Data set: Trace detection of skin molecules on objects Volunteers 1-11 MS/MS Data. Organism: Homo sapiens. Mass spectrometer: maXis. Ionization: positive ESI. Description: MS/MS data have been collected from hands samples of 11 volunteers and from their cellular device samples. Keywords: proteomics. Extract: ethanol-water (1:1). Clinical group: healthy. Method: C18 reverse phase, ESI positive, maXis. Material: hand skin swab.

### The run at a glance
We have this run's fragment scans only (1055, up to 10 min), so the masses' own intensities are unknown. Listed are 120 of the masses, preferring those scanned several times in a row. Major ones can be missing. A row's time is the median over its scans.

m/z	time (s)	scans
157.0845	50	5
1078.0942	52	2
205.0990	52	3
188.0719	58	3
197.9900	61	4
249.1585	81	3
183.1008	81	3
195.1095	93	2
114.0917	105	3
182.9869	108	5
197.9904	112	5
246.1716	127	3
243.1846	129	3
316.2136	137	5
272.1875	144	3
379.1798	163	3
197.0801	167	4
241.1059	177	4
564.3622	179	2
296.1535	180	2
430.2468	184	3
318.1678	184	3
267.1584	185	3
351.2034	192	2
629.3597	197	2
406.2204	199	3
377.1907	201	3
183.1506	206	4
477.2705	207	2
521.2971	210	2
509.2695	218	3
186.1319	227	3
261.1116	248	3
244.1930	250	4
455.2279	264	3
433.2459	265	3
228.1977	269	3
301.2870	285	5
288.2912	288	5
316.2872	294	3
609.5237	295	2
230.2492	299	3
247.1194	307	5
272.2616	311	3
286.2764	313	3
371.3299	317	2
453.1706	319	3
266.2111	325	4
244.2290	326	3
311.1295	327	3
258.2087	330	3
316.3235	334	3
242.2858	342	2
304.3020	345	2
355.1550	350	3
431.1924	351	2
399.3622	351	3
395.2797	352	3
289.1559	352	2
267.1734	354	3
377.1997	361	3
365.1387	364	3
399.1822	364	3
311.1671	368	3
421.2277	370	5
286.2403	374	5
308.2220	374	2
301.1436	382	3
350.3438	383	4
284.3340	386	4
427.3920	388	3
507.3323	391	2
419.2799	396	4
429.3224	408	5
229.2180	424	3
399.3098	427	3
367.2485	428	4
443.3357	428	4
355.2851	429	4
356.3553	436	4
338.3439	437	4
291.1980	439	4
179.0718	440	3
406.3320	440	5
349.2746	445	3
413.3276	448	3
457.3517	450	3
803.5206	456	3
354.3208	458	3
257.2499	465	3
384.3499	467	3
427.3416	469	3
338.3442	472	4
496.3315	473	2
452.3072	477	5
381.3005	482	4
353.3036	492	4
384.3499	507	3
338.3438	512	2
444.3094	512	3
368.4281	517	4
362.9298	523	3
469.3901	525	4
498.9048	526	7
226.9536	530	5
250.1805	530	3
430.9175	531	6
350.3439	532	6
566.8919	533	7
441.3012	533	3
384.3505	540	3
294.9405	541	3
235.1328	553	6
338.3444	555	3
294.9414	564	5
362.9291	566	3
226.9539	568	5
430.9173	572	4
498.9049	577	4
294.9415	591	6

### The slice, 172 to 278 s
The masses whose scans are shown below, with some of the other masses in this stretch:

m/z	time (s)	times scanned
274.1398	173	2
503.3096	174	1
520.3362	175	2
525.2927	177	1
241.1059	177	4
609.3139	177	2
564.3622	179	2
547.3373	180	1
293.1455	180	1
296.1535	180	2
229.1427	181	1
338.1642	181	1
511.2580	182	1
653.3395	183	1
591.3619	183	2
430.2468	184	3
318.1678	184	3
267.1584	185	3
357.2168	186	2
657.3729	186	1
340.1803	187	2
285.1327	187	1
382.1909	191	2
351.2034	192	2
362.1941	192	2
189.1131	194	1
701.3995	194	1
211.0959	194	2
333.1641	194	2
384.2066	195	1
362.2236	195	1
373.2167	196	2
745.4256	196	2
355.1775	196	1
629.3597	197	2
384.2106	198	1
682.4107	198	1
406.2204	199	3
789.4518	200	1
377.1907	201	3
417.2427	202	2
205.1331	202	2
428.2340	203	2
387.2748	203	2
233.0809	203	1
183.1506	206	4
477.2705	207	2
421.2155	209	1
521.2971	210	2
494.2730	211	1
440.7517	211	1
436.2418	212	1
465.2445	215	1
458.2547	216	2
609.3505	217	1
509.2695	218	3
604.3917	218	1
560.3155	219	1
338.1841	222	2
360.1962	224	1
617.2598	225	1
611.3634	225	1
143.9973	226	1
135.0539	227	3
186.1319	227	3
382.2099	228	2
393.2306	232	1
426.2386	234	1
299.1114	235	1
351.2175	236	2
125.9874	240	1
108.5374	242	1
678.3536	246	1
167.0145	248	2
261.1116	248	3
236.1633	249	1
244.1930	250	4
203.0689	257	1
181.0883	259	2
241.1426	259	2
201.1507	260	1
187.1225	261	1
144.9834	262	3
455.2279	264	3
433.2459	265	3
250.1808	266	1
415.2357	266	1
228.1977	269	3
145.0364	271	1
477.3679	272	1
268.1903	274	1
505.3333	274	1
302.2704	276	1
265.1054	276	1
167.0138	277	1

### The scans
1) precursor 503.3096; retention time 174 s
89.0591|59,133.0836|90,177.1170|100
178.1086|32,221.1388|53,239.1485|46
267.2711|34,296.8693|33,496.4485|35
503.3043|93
Composition C22H47O12+; not identified further. A better scan would help confirm this. Some main peaks are unassigned, so the spectrum may be mixed.

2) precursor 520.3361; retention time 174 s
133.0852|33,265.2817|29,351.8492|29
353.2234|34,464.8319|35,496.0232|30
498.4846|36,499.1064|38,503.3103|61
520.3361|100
Best ion formula, uncertain: C22H50NO12+. A better scan would help confirm this. Some main peaks are unassigned, so the spectrum may be mixed.

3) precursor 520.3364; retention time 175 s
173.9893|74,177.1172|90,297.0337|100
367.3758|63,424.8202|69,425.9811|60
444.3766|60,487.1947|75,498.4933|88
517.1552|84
Best ion formula, uncertain: C22H50NO12+. Some main peaks are unassigned, so the spectrum may be mixed.

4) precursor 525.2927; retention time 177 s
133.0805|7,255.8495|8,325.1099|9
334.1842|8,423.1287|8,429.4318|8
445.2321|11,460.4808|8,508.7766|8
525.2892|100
Composition C22H46NaO12+; not identified further. This ion alone may not settle the call.

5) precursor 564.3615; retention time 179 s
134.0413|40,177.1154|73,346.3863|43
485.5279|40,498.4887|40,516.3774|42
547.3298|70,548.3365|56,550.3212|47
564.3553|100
Best ion formula, uncertain: C24H54NO13+. A better scan would help confirm this.

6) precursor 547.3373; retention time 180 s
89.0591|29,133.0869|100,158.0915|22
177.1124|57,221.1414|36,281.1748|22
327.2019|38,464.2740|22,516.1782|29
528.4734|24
Formula: undetermined. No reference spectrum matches.

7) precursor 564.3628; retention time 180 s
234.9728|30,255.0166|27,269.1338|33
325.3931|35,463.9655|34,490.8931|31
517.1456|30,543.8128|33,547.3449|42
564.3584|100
Best ion formula, uncertain: C24H54NO13+. A better scan would help confirm this. Some main peaks are unassigned, so the spectrum may be mixed.

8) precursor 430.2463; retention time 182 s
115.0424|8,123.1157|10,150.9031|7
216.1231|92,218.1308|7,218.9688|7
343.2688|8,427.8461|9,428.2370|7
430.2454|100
Likely COC(=O)CCC(=O)OCCN1C(C)(C)CC(OC(=O)CCC(=O)OC)CC1(C)C (C21H35NO8, [M+H]+). A better scan would help confirm this. Estimated probability 0.72.
Structure candidates for C21H35NO8 [M+H]+, most likely first:
  COC(=O)CCC(=O)OCCN1C(C)(C)CC(OC(=O)CCC(=O)OC)CC1(C)C (72%)
  none of these (28%)
Assigned peaks:
  123.1157 C9H15+
  216.1231 C10H18NO4+
  430.2454 precursor

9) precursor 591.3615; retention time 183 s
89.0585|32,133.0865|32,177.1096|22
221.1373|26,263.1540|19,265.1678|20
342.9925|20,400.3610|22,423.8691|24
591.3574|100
Best ion formula, uncertain: C26H55O14+. A better scan would help confirm this. Some main peaks are unassigned, so the spectrum may be mixed.

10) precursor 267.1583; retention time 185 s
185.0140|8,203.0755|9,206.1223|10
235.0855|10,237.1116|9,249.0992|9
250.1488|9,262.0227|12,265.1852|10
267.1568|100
Best ion formula, uncertain: C13H24NaO4+. A better scan would help confirm this.

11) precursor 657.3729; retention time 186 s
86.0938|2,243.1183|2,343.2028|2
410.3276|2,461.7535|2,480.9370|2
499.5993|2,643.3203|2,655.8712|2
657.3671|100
Best ion formula, uncertain: C28H58NaO15+. This ion alone may not settle the call.

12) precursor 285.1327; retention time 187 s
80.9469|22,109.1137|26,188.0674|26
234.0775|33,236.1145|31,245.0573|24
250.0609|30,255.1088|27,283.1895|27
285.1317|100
Best ion formula, uncertain: C12H22NaO6+. This ion alone may not settle the call. Some main peaks are unassigned, so the spectrum may be mixed.

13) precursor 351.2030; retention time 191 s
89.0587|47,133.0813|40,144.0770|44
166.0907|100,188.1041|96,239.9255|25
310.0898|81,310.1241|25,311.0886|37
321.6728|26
Formula: undetermined. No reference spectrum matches.

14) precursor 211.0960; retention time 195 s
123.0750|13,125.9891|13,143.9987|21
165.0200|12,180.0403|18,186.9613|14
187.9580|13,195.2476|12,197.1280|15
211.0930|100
Composition C9H16NaO4+; not identified further. This ion alone may not settle the call.

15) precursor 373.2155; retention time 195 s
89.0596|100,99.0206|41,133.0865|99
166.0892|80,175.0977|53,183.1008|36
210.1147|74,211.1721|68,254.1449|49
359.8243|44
Formula: undetermined. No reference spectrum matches.

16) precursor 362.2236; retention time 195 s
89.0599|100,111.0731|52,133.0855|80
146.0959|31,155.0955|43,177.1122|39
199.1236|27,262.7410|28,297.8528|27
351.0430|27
Formula: undetermined. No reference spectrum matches.

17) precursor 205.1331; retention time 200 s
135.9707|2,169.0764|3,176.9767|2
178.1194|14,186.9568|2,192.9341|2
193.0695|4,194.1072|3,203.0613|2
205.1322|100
Best ion formula, uncertain: C10H18N2NaO+. A better scan would help confirm this.

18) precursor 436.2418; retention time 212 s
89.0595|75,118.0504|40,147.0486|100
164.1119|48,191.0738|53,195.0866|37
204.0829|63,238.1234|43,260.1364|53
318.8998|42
Formula: undetermined. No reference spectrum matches.

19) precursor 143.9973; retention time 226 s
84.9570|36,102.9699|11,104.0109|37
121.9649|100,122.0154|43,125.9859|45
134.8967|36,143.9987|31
Likely inorganic or metal-containing ion. Estimated probability 0.80.

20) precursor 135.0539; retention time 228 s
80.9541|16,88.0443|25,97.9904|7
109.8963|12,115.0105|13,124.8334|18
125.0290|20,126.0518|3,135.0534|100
Best ion formula, uncertain: C5H8N2NaO+. This ion alone may not settle the call.

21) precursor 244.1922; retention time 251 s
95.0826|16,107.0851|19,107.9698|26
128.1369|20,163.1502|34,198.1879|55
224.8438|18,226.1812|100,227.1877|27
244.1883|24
Ion C13H26NO3+, likely [M+H]+ of C13H25NO3; structure open.

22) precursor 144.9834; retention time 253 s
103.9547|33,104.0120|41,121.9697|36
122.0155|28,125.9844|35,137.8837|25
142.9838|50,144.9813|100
Reads as iron adduct ion (FeC3H7NO2+). A better scan would help confirm this. Estimated probability 0.94.

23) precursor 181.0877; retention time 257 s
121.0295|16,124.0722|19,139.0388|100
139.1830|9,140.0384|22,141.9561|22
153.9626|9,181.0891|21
[M+H]+ of C10H12O3; best candidate, uncertain: Propylparaben, CCCOC(=O)c1ccc(O)cc1. A better scan would help confirm this. Estimated probability 0.52.
Structure candidates for C10H12O3 [M+H]+, most likely first:
  Propylparaben, CCCOC(=O)c1ccc(O)cc1 (52%)
  Isopropylparaben, CC(C)OC(=O)c1ccc(O)cc1 (30%)
  4-Isopropoxybenzoic acid, CC(C)Oc1ccc(C(=O)O)cc1 (3%)
  none of these (15%)
Assigned peaks:
  121.0295 C7H5O2+ (loss of C3H8O)
  139.0388 C7H7O3+ (loss of C3H6)

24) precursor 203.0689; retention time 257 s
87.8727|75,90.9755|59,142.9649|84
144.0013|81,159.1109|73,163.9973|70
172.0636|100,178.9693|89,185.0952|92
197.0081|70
Appears at about the same time as scan 23, and together they fit one molecule, C10H12O3, as [M+H]+ there and [M+Na]+ here. That would make the ion C10H12NaO3+.

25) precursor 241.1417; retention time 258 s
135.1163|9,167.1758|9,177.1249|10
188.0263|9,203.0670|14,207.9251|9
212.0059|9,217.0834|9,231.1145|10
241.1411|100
Best ion formula, uncertain: C11H22NaO4+. This ion alone may not settle the call.

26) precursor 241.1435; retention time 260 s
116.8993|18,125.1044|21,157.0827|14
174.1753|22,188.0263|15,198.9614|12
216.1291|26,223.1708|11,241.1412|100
Best ion formula, uncertain: C11H22NaO4+. This ion alone may not settle the call.

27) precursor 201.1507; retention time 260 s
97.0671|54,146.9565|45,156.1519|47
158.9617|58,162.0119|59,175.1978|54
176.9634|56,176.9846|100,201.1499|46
Best ion formula, uncertain: C11H21O3+. This ion alone may not settle the call. Some main peaks are unassigned, so the spectrum may be mixed.

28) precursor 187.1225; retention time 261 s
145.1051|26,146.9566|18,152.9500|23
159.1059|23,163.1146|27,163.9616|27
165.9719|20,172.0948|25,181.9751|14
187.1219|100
Composition C10H16N2Na+; not identified further. This ion alone may not settle the call. Some main peaks are unassigned, so the spectrum may be mixed.

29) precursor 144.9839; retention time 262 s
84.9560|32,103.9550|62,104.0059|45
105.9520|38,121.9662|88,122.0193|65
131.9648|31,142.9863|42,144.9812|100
Reads as iron adduct ion (FeC3H7NO2+). Estimated probability 0.96.

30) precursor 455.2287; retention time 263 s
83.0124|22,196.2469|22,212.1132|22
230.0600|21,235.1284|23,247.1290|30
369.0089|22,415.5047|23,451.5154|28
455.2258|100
Best ion formula, uncertain: C21H36NaO9+. This ion alone may not settle the call. Some main peaks are unassigned, so the spectrum may be mixed.

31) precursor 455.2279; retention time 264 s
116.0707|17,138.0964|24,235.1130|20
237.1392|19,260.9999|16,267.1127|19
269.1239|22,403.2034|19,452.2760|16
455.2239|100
Best ion formula, uncertain: C21H36NaO9+. This ion alone may not settle the call. Some main peaks are unassigned, so the spectrum may be mixed.

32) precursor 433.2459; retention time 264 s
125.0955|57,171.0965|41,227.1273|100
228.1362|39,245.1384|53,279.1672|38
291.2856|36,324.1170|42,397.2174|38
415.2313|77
Best ion formula, uncertain: C21H37O9+.

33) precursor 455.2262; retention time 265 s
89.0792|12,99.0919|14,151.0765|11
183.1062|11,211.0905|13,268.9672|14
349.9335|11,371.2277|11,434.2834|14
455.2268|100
Best ion formula, uncertain: C21H36NaO9+. This ion alone may not settle the call.

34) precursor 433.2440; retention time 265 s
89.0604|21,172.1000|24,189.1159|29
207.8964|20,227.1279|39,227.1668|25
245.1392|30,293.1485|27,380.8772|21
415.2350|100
Best ion formula, uncertain: C21H37O9+. A better scan would help confirm this. Some main peaks are unassigned, so the spectrum may be mixed.

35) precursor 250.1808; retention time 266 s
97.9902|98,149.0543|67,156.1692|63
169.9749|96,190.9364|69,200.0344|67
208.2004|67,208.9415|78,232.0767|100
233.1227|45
Best ion formula, uncertain: C13H25NNaO2+. This ion alone may not settle the call. Some main peaks are unassigned, so the spectrum may be mixed.

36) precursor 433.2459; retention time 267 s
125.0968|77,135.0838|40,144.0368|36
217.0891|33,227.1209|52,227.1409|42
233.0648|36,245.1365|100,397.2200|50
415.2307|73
Best ion formula, uncertain: C21H37O9+. Some main peaks are unassigned, so the spectrum may be mixed.

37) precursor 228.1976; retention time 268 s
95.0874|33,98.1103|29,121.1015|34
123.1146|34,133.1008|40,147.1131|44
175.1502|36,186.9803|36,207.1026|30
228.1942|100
Composition C13H26NO2+; not identified further. Some main peaks are unassigned, so the spectrum may be mixed.

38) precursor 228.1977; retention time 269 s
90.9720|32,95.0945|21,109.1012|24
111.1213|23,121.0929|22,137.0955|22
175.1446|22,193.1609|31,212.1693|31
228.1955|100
Composition C13H26NO2+; not identified further. Some main peaks are unassigned, so the spectrum may be mixed.

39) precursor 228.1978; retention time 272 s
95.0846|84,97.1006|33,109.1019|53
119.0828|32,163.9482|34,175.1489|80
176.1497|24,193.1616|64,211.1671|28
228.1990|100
Formula: undetermined. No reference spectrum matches.

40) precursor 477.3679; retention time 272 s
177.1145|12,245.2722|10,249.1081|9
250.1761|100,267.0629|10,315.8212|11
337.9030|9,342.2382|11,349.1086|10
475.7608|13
[2M+Na]+ of C13H25NO2; best candidate, uncertain: 1-(heptan-2-ylamino)cyclopentane-1-carboxylic acid, CCCCCC(C)NC1(C(=O)O)CCCC1. This ion alone may not settle the call. Estimated probability 0.55.
Assigned peaks:
  249.1081 C12H18NaO4+
  250.1761 C13H25NNaO2+

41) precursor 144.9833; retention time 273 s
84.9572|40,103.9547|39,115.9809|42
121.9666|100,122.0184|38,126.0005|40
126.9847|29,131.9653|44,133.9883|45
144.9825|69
Best ion formula, uncertain: C5H2N2NaS+. This spectrum alone may not be enough to confirm it. Some main peaks are unassigned, so the spectrum may be mixed.

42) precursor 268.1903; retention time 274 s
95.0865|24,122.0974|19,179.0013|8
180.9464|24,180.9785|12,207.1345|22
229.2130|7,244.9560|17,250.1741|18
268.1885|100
Formula: undetermined. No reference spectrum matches.

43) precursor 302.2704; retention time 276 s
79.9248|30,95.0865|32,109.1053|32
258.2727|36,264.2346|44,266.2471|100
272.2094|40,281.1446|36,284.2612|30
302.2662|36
Precursor loses 2 H2O to 266.2471. Formula: undetermined. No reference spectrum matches.

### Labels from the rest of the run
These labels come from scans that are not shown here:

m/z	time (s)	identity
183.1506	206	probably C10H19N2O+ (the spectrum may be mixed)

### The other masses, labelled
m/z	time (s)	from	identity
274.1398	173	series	probably a PEG-type polymer or detergent, one of a series 44.026 Da apart in neutral mass
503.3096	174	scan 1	probably C22H47O12+ (the spectrum may be mixed), in a PEG-type series, so probably a contaminant
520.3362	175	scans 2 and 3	tentatively C22H50NO12+ (the spectrum may be mixed)
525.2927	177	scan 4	probably C22H46NaO12+
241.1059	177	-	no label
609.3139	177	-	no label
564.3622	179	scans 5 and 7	tentatively C24H54NO13+
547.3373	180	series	probably a PEG-type polymer or detergent, one of a series 44.026 Da apart in neutral mass
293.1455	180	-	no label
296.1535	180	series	probably a PEG-type polymer or detergent, one of a series 44.026 Da apart in neutral mass
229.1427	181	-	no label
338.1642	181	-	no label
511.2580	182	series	probably a PEG-type polymer or detergent, one of a series 44.026 Da apart in neutral mass
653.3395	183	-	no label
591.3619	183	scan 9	tentatively C26H55O14+ (the spectrum may be mixed), in a PEG-type series, so probably a contaminant
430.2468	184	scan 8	likely COC(=O)CCC(=O)OCCN1C(C)(C)CC(OC(=O)CCC(=O)OC)CC1(C)C, C21H35NO8 [M+H]+, usually a lab contaminant
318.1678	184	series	probably a PEG-type polymer or detergent, one of a series 44.026 Da apart in neutral mass
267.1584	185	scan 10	tentatively C13H24NaO4+
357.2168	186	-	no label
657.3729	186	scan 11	tentatively C28H58NaO15+
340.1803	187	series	probably a PEG-type polymer or detergent, one of a series 44.026 Da apart in neutral mass
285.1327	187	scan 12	tentatively C12H22NaO6+ (the spectrum may be mixed)
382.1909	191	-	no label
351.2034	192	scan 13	no label
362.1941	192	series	probably a PEG-type polymer or detergent, one of a series 44.026 Da apart in neutral mass
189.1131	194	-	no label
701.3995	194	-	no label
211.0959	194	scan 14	probably C9H16NaO4+
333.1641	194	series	probably a PEG-type polymer or detergent, one of a series 44.026 Da apart in neutral mass
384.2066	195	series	probably a PEG-type polymer or detergent, one of a series 44.026 Da apart in neutral mass
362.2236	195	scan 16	no label
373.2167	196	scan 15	no label
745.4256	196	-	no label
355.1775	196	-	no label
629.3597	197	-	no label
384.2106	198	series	probably a PEG-type polymer or detergent, one of a series 44.026 Da apart in neutral mass
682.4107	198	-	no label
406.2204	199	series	probably a PEG-type polymer or detergent, one of a series 44.026 Da apart in neutral mass
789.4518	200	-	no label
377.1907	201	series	probably a PEG-type polymer or detergent, one of a series 44.026 Da apart in neutral mass
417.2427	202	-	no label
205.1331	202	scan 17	tentatively C10H18N2NaO+
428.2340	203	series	probably a PEG-type polymer or detergent, one of a series 44.026 Da apart in neutral mass
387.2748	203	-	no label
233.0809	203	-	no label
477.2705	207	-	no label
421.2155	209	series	probably a PEG-type polymer or detergent, one of a series 44.026 Da apart in neutral mass
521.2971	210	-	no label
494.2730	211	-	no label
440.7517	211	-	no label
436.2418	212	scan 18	no label
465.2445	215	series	probably a PEG-type polymer or detergent, one of a series 44.026 Da apart in neutral mass
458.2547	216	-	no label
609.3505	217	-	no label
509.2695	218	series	probably a PEG-type polymer or detergent, one of a series 44.026 Da apart in neutral mass
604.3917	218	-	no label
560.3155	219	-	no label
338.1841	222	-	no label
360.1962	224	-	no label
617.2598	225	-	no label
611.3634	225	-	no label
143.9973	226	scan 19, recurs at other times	probably an inorganic or metal-containing ion (perhaps background, or a peak's tail)
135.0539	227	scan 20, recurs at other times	tentatively C5H8N2NaO+ (perhaps background, or a peak's tail)
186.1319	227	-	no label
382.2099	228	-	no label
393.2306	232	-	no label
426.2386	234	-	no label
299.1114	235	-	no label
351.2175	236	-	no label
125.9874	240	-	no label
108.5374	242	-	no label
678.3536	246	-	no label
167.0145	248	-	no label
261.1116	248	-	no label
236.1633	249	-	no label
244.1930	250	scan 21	probably C13H25NO3 [M+H]+
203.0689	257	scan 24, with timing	probably [M+Na]+ of the molecule that gives 181.0883 (tentatively Propylparaben)
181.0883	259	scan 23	tentatively Propylparaben, C10H12O3 [M+H]+
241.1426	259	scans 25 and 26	tentatively C11H22NaO4+
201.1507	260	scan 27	tentatively C11H21O3+ (the spectrum may be mixed)
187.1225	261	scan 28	probably C10H16N2Na+ (the spectrum may be mixed)
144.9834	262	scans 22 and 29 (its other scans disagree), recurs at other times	probably an iron adduct ion (perhaps background, or a peak's tail)
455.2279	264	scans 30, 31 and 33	tentatively C21H36NaO9+ (the spectrum may be mixed)
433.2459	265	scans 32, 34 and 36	tentatively C21H37O9+
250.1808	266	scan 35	tentatively C13H25NNaO2+ (the spectrum may be mixed)
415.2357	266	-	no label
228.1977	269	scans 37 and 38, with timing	probably [M+H]+ of the molecule that gives 477.3679 (C13H25NO2)
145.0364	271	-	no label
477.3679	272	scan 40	tentatively 1-(heptan-2-ylamino)cyclopentane-1-carboxylic acid, C13H25NO2 [2M+Na]+
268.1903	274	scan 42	no label
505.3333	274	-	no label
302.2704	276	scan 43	no label
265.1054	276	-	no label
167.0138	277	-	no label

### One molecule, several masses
- At 259 s, 2 masses probably come from one molecule, tentatively Propylparaben (C10H12O3): 181.0883 [M+H]+ and 203.0689 [M+Na]+.
- At 272 s, 2 masses probably come from one molecule, tentatively 1-(heptan-2-ylamino)cyclopentane-1-carboxylic acid (C13H25NO2): 477.3679 [2M+Na]+ and 228.1977 [M+H]+.